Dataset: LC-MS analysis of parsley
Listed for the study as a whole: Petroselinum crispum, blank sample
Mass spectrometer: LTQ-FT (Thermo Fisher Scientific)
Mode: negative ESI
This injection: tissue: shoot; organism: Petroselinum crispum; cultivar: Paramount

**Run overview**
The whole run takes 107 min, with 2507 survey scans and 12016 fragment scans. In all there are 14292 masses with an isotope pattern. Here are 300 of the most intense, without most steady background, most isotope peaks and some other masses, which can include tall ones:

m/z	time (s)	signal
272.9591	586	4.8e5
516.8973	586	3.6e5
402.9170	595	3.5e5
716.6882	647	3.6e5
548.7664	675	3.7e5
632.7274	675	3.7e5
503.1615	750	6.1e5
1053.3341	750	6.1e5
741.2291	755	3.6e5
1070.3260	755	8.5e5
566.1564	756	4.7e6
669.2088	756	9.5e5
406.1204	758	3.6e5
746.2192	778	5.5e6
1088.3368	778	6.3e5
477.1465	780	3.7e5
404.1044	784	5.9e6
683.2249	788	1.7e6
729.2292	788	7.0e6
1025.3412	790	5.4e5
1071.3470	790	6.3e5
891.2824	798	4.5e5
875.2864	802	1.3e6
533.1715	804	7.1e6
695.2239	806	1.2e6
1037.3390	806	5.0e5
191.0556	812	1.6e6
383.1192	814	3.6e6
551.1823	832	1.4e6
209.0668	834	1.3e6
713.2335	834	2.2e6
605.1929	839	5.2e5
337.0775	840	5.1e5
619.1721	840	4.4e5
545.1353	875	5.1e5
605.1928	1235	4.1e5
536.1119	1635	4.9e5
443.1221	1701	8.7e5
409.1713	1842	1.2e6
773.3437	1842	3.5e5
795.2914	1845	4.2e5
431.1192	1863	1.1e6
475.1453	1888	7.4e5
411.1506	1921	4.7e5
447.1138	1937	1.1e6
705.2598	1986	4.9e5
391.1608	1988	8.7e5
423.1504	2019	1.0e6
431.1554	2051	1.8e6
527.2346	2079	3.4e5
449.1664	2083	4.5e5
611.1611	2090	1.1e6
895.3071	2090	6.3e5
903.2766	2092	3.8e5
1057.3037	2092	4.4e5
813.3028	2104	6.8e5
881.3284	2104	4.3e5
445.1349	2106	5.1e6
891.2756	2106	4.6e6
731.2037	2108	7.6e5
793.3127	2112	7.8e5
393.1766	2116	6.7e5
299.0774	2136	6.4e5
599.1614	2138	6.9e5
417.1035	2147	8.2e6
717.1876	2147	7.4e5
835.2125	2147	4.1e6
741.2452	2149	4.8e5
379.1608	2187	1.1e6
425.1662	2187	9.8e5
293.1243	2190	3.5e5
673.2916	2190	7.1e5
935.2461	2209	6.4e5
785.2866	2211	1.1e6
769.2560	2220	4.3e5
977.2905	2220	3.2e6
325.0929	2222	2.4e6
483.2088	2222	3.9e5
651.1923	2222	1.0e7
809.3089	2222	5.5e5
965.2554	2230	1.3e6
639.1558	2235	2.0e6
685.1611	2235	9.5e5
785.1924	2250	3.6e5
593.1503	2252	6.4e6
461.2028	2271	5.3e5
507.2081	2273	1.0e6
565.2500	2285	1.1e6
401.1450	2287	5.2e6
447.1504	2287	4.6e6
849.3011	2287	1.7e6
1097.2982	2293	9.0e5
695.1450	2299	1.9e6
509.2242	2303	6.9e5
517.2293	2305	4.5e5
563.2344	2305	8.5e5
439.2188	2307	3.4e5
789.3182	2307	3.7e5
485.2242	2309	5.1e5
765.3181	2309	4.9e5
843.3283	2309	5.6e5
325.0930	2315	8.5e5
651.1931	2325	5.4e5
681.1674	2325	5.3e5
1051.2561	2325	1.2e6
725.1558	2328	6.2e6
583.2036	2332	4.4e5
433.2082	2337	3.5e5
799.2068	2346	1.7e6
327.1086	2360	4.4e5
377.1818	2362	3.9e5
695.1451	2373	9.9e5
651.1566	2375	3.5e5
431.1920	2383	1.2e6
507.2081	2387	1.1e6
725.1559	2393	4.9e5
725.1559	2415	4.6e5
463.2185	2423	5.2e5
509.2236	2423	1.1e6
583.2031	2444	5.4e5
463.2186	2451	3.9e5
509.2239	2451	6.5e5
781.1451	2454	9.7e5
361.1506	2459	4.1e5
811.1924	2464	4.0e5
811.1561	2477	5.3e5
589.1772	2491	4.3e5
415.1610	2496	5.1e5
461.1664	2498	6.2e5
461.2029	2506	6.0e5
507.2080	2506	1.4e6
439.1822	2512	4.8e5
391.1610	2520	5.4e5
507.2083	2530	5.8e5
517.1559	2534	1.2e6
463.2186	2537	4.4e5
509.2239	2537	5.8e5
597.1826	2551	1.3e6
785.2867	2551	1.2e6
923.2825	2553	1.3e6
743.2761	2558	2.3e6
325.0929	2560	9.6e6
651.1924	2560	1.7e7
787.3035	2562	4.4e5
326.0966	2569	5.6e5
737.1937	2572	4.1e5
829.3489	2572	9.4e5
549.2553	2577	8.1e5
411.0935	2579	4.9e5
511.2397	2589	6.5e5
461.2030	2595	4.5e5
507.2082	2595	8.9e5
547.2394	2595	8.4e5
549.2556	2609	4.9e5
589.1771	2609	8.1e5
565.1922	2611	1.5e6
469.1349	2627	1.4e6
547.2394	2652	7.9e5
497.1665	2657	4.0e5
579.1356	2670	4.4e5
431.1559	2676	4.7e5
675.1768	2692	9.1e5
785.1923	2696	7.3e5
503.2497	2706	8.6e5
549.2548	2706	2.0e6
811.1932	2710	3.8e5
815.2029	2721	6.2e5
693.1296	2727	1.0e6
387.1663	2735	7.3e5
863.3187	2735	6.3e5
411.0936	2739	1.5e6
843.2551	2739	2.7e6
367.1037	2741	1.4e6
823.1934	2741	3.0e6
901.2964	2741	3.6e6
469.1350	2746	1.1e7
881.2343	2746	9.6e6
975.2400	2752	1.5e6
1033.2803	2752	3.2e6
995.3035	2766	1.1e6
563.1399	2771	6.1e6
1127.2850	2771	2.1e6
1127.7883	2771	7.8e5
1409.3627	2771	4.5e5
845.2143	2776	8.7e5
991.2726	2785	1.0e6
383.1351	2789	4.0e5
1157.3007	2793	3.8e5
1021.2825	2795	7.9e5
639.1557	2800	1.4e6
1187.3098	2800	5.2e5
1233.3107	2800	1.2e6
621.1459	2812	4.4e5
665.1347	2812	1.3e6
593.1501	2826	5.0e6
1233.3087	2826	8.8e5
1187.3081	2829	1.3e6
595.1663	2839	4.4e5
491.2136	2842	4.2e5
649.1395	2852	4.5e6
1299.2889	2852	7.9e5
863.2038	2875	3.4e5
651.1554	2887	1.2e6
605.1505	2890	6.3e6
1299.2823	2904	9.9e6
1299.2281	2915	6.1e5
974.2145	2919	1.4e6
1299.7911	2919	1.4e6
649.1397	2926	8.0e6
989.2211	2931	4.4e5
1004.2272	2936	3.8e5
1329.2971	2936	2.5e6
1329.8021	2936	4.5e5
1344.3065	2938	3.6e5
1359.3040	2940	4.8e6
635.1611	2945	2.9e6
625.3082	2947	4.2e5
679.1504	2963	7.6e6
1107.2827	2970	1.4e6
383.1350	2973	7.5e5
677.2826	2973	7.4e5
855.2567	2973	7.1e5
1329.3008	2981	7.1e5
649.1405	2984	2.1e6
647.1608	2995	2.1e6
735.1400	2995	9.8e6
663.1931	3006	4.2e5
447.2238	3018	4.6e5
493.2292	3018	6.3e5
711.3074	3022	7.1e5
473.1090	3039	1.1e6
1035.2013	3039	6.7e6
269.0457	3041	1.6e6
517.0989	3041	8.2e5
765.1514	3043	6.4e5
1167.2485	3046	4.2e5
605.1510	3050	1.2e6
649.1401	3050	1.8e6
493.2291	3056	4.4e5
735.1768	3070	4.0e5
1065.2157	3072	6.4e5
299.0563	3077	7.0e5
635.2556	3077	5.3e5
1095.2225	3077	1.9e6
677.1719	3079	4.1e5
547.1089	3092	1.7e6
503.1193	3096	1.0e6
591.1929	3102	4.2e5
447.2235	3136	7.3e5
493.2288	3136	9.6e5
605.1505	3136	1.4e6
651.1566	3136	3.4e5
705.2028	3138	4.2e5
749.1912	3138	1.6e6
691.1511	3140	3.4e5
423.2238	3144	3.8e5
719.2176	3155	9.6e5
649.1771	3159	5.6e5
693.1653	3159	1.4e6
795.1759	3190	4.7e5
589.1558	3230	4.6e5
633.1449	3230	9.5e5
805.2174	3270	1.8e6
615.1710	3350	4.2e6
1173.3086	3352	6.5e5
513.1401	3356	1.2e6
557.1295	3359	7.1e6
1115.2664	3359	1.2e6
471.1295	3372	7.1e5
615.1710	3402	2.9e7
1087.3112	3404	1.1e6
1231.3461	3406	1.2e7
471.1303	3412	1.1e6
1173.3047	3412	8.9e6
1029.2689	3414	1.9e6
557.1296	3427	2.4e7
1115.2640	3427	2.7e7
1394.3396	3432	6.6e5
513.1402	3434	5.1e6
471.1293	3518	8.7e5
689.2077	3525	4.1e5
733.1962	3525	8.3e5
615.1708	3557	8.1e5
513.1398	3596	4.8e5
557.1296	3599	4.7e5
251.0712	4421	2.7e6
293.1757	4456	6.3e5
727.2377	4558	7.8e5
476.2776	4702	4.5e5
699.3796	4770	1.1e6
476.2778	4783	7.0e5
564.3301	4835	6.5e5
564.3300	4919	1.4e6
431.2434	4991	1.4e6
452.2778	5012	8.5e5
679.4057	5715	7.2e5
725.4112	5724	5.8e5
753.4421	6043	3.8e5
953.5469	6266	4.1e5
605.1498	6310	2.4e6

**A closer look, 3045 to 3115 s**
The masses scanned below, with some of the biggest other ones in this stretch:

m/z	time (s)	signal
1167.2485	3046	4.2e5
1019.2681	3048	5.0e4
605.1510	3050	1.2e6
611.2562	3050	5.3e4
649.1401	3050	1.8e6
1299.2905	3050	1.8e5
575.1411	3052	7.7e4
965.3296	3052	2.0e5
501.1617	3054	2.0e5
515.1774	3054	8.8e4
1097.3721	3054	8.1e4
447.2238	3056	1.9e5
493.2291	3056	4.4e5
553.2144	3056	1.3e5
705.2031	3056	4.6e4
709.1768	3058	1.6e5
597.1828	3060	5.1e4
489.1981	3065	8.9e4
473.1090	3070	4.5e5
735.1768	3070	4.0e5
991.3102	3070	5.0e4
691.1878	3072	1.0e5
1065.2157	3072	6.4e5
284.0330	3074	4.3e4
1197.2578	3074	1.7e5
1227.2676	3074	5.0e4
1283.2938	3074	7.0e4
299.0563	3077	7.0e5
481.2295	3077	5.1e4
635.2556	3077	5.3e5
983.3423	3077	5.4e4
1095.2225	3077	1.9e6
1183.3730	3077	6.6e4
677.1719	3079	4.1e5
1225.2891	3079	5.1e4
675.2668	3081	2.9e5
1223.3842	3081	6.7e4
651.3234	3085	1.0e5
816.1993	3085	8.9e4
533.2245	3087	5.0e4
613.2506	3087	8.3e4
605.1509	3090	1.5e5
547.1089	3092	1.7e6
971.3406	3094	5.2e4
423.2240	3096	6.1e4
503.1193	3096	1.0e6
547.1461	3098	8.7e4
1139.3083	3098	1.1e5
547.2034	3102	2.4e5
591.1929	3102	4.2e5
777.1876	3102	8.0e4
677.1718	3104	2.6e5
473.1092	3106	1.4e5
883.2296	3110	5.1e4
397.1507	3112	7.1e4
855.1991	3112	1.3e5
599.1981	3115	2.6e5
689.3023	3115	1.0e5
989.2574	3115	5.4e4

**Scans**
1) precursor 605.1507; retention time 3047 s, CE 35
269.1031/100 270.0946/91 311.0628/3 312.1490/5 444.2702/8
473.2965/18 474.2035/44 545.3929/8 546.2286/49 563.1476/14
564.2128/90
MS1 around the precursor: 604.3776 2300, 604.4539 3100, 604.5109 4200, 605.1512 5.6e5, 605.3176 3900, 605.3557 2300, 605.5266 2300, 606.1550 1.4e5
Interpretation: Tentative composition C28H29O15-. This scan alone may not settle the call. Some main peaks are unassigned, so the spectrum may be mixed.

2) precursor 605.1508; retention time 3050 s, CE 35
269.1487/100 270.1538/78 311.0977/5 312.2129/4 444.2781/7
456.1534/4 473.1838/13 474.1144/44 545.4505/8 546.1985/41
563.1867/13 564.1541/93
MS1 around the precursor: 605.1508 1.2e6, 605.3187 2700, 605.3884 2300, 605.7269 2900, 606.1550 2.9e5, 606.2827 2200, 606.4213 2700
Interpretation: Tentative composition C28H29O15-. This scan alone may not settle the call. Some main peaks are unassigned, so the spectrum may be mixed.

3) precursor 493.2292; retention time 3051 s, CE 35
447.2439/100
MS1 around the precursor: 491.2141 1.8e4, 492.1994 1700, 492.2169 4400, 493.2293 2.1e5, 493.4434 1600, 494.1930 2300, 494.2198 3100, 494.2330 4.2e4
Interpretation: Tentative composition C22H37O12-. Another ion of the same compound would help confirm this. Some main peaks are unassigned, so the spectrum may be mixed.

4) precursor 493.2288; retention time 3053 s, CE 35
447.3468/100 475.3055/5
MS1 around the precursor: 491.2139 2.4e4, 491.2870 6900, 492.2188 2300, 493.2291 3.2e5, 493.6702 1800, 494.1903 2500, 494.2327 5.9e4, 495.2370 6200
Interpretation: Tentative composition C22H37O12-. Another ion of the same compound would help confirm this. Some main peaks are unassigned, so the spectrum may be mixed.

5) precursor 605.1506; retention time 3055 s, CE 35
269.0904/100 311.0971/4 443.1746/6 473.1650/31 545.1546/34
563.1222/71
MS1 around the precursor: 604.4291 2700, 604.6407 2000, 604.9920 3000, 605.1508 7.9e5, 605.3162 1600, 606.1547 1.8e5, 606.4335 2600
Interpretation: Tentative composition C28H29O15-. This scan alone may not settle the call.

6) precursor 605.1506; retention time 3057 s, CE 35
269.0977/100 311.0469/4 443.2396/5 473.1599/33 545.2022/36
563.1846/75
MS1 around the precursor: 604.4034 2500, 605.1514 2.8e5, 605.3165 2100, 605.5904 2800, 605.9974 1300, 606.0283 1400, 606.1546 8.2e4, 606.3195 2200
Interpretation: Tentative composition C28H29O15-. This scan alone may not settle the call. Some main peaks are unassigned, so the spectrum may be mixed.

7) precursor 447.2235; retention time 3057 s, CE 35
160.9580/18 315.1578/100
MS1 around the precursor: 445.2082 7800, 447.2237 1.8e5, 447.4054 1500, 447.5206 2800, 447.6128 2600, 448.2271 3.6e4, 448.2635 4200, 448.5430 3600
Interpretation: Tentative composition C21H35O10-. This scan alone may not settle the call.

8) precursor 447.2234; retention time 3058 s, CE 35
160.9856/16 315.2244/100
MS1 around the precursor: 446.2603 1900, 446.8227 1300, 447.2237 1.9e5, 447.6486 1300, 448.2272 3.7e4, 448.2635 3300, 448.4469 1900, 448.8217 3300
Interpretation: Tentative composition C21H35O10-. This scan alone may not settle the call. Some main peaks are unassigned, so the spectrum may be mixed.

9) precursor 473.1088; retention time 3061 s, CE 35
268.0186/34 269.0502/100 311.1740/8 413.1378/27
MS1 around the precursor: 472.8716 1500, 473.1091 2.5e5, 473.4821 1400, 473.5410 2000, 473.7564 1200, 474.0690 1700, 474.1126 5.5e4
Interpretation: Tentative composition C23H21O11-.
Peak formulas, by exact mass: 269.0502 C8H13O10-

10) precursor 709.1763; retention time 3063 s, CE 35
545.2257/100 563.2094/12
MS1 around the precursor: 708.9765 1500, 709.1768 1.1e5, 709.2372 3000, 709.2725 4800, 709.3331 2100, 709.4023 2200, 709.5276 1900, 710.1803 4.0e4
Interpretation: Tentative formulas, best first: C39H35O9P2-, score 0.18.

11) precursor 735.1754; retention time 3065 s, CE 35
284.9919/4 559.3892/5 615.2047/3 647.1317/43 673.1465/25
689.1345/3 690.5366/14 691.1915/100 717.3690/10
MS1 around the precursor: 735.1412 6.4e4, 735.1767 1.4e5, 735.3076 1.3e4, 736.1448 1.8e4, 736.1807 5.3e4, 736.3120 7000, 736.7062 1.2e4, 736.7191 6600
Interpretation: Tentative formulas, best first: C26H40O22P-, score 0.61. If right, neutral C26H41O22P, [M-H]-.

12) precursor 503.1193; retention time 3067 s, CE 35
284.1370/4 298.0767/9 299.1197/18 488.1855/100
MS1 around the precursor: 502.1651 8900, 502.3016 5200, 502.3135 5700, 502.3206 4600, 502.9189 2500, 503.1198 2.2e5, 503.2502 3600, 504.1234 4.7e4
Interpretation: Tentative composition C24H23O12-. This scan alone may not settle the call. Some main peaks are unassigned, so the spectrum may be mixed.

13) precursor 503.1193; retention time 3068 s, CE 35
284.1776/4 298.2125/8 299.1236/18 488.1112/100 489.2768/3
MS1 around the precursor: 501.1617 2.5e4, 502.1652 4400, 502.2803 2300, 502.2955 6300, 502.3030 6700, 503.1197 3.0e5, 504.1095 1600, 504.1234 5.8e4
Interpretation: Tentative composition C24H23O12-. This scan alone may not settle the call. Some main peaks are unassigned, so the spectrum may be mixed.

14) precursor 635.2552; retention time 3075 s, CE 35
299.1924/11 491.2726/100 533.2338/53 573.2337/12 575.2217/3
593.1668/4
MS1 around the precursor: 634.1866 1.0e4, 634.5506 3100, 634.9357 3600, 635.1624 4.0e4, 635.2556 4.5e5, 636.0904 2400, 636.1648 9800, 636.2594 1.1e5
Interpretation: Tentative formulas, best first: C36H38F3N2O3S-, score 0.31; C39H37F2N2O2S-, score 0.28.

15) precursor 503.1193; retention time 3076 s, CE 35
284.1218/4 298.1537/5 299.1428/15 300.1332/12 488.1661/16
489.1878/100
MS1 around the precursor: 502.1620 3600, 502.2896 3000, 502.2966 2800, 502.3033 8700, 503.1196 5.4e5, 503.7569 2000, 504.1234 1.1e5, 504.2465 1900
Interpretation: Tentative composition C24H23O12-. This scan alone may not settle the call. Some main peaks are unassigned, so the spectrum may be mixed.

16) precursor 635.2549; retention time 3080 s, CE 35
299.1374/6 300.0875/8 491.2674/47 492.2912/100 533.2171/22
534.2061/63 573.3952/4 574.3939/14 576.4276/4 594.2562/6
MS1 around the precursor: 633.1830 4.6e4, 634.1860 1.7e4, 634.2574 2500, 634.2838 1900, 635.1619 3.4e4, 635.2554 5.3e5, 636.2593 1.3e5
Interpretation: Tentative formulas, best first: C36H38F3N2O3S-, score 0.36.

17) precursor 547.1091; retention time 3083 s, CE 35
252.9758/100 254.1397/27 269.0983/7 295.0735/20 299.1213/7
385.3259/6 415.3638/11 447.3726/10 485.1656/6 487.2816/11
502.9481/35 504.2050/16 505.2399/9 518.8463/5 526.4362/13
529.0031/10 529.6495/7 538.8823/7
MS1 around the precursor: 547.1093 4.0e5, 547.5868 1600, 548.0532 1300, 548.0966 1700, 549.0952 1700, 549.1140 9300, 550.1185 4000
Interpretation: Tentative composition C25H23O14-. This scan alone may not settle the call. Some main peaks are unassigned, so the spectrum may be mixed.

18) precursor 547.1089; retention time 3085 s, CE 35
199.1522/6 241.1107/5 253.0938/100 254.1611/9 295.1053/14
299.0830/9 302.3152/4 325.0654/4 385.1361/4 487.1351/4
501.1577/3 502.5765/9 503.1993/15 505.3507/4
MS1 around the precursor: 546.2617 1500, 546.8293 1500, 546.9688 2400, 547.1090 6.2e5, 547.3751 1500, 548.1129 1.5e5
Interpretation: Tentative composition C25H23O14-. This scan alone may not settle the call.

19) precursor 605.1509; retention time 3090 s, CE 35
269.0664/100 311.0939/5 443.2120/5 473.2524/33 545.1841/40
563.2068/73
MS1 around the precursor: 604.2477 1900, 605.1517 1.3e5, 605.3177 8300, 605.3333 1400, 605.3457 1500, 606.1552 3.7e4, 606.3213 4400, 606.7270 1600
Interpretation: The ion is C28H29O15-. Some main peaks are unassigned, so the spectrum may be mixed.

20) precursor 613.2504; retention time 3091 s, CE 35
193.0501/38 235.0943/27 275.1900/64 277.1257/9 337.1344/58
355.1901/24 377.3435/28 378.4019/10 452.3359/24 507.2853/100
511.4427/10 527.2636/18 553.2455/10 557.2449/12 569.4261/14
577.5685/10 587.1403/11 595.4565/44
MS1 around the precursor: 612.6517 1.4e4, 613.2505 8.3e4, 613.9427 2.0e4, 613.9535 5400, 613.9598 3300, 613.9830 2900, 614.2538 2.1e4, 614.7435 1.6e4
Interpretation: Tentative formulas, best first: C24H46N4O8PS2-, score 0.15.

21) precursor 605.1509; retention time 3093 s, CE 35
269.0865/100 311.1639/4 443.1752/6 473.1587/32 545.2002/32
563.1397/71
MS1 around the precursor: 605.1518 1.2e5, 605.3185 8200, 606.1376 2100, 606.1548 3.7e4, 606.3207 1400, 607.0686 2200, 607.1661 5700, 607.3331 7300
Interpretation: The ion is C28H29O15-. This scan alone may not settle the call.

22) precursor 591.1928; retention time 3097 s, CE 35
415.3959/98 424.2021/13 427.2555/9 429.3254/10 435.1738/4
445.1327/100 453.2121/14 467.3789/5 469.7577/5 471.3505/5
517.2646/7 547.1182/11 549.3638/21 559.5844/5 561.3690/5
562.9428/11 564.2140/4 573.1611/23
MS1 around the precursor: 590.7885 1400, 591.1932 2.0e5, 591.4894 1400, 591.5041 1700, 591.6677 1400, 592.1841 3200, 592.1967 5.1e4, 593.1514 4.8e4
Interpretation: Tentative composition C25H35O16-. Some main peaks are unassigned, so the spectrum may be mixed.

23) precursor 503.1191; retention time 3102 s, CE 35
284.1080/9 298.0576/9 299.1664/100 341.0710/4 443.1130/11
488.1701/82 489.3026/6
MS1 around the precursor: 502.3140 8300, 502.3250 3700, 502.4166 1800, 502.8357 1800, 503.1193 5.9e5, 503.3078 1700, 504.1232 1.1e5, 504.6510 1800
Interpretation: Tentative composition C24H23O12-. This scan alone may not settle the call.

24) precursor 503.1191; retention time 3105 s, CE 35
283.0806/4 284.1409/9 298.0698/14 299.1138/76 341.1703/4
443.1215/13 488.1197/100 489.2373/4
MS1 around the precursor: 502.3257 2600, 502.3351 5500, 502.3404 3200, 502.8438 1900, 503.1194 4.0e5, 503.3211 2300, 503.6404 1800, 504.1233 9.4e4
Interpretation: Tentative composition C24H23O12-. This scan alone may not settle the call.

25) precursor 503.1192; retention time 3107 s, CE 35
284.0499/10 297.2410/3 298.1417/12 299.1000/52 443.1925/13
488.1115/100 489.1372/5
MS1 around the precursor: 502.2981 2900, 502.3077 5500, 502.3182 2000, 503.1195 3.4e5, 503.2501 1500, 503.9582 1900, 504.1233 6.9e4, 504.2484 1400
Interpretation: Tentative composition C24H23O12-. Possibly formed in the source. Some main peaks are unassigned, so the spectrum may be mixed.

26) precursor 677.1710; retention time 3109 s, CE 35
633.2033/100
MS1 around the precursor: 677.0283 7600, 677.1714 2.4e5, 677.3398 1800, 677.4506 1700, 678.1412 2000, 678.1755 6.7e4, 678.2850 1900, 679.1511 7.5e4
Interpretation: Tentative formulas, best first: C39H28F3N2O4S-, score 0.21.

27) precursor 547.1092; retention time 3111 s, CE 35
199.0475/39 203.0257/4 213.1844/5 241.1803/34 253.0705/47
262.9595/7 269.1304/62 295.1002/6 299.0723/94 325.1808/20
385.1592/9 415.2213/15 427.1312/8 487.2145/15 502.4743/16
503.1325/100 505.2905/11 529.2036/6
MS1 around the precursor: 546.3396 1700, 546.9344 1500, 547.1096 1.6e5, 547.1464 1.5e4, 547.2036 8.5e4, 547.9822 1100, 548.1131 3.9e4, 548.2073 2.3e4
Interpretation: Tentative composition C25H23O14-. This scan alone may not settle the call. Some main peaks are unassigned, so the spectrum may be mixed.

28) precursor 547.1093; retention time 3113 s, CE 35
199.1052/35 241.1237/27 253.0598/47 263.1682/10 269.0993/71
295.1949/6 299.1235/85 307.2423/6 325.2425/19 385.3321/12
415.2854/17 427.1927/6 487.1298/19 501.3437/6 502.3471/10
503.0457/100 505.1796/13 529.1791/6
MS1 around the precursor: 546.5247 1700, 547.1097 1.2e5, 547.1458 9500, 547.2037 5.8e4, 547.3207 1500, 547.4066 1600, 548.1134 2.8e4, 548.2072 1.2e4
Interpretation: Tentative composition C25H23O14-. This scan alone may not settle the call. Some main peaks are unassigned, so the spectrum may be mixed.

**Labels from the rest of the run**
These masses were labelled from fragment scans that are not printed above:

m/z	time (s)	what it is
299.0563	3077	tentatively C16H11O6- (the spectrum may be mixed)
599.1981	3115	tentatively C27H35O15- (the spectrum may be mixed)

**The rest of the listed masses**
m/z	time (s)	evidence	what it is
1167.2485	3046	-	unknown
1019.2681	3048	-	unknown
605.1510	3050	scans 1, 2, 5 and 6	tentatively C28H29O15- (the spectrum may be mixed)
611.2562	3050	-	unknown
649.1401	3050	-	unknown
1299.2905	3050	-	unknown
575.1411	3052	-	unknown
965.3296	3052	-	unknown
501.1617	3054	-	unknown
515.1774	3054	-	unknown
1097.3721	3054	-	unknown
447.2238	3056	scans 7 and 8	tentatively C21H35O10-
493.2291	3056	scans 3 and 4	tentatively C22H37O12- (the spectrum may be mixed)
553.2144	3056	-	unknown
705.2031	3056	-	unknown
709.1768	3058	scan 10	unknown
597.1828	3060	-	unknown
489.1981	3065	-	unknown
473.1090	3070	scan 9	tentatively C23H21O11-
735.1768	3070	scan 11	unknown
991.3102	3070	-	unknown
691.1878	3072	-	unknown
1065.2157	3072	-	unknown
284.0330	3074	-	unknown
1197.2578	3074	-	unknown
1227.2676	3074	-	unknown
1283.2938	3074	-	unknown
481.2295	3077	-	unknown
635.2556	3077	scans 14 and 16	unknown
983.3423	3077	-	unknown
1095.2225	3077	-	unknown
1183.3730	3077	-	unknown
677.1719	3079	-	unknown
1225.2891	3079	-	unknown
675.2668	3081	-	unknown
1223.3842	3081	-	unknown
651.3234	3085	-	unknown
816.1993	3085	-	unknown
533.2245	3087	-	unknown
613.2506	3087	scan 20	unknown
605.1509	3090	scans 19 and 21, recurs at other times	probably C28H29O15- (the spectrum may be mixed) (perhaps background, or a peak's tail)
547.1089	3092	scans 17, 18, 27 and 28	tentatively C25H23O14- (the spectrum may be mixed)
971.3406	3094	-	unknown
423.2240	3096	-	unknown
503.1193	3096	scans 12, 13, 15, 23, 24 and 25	tentatively C24H23O12- (the spectrum may be mixed)
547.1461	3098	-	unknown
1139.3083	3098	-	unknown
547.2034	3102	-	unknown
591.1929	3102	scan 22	tentatively C25H35O16- (the spectrum may be mixed)
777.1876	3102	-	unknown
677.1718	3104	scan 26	unknown
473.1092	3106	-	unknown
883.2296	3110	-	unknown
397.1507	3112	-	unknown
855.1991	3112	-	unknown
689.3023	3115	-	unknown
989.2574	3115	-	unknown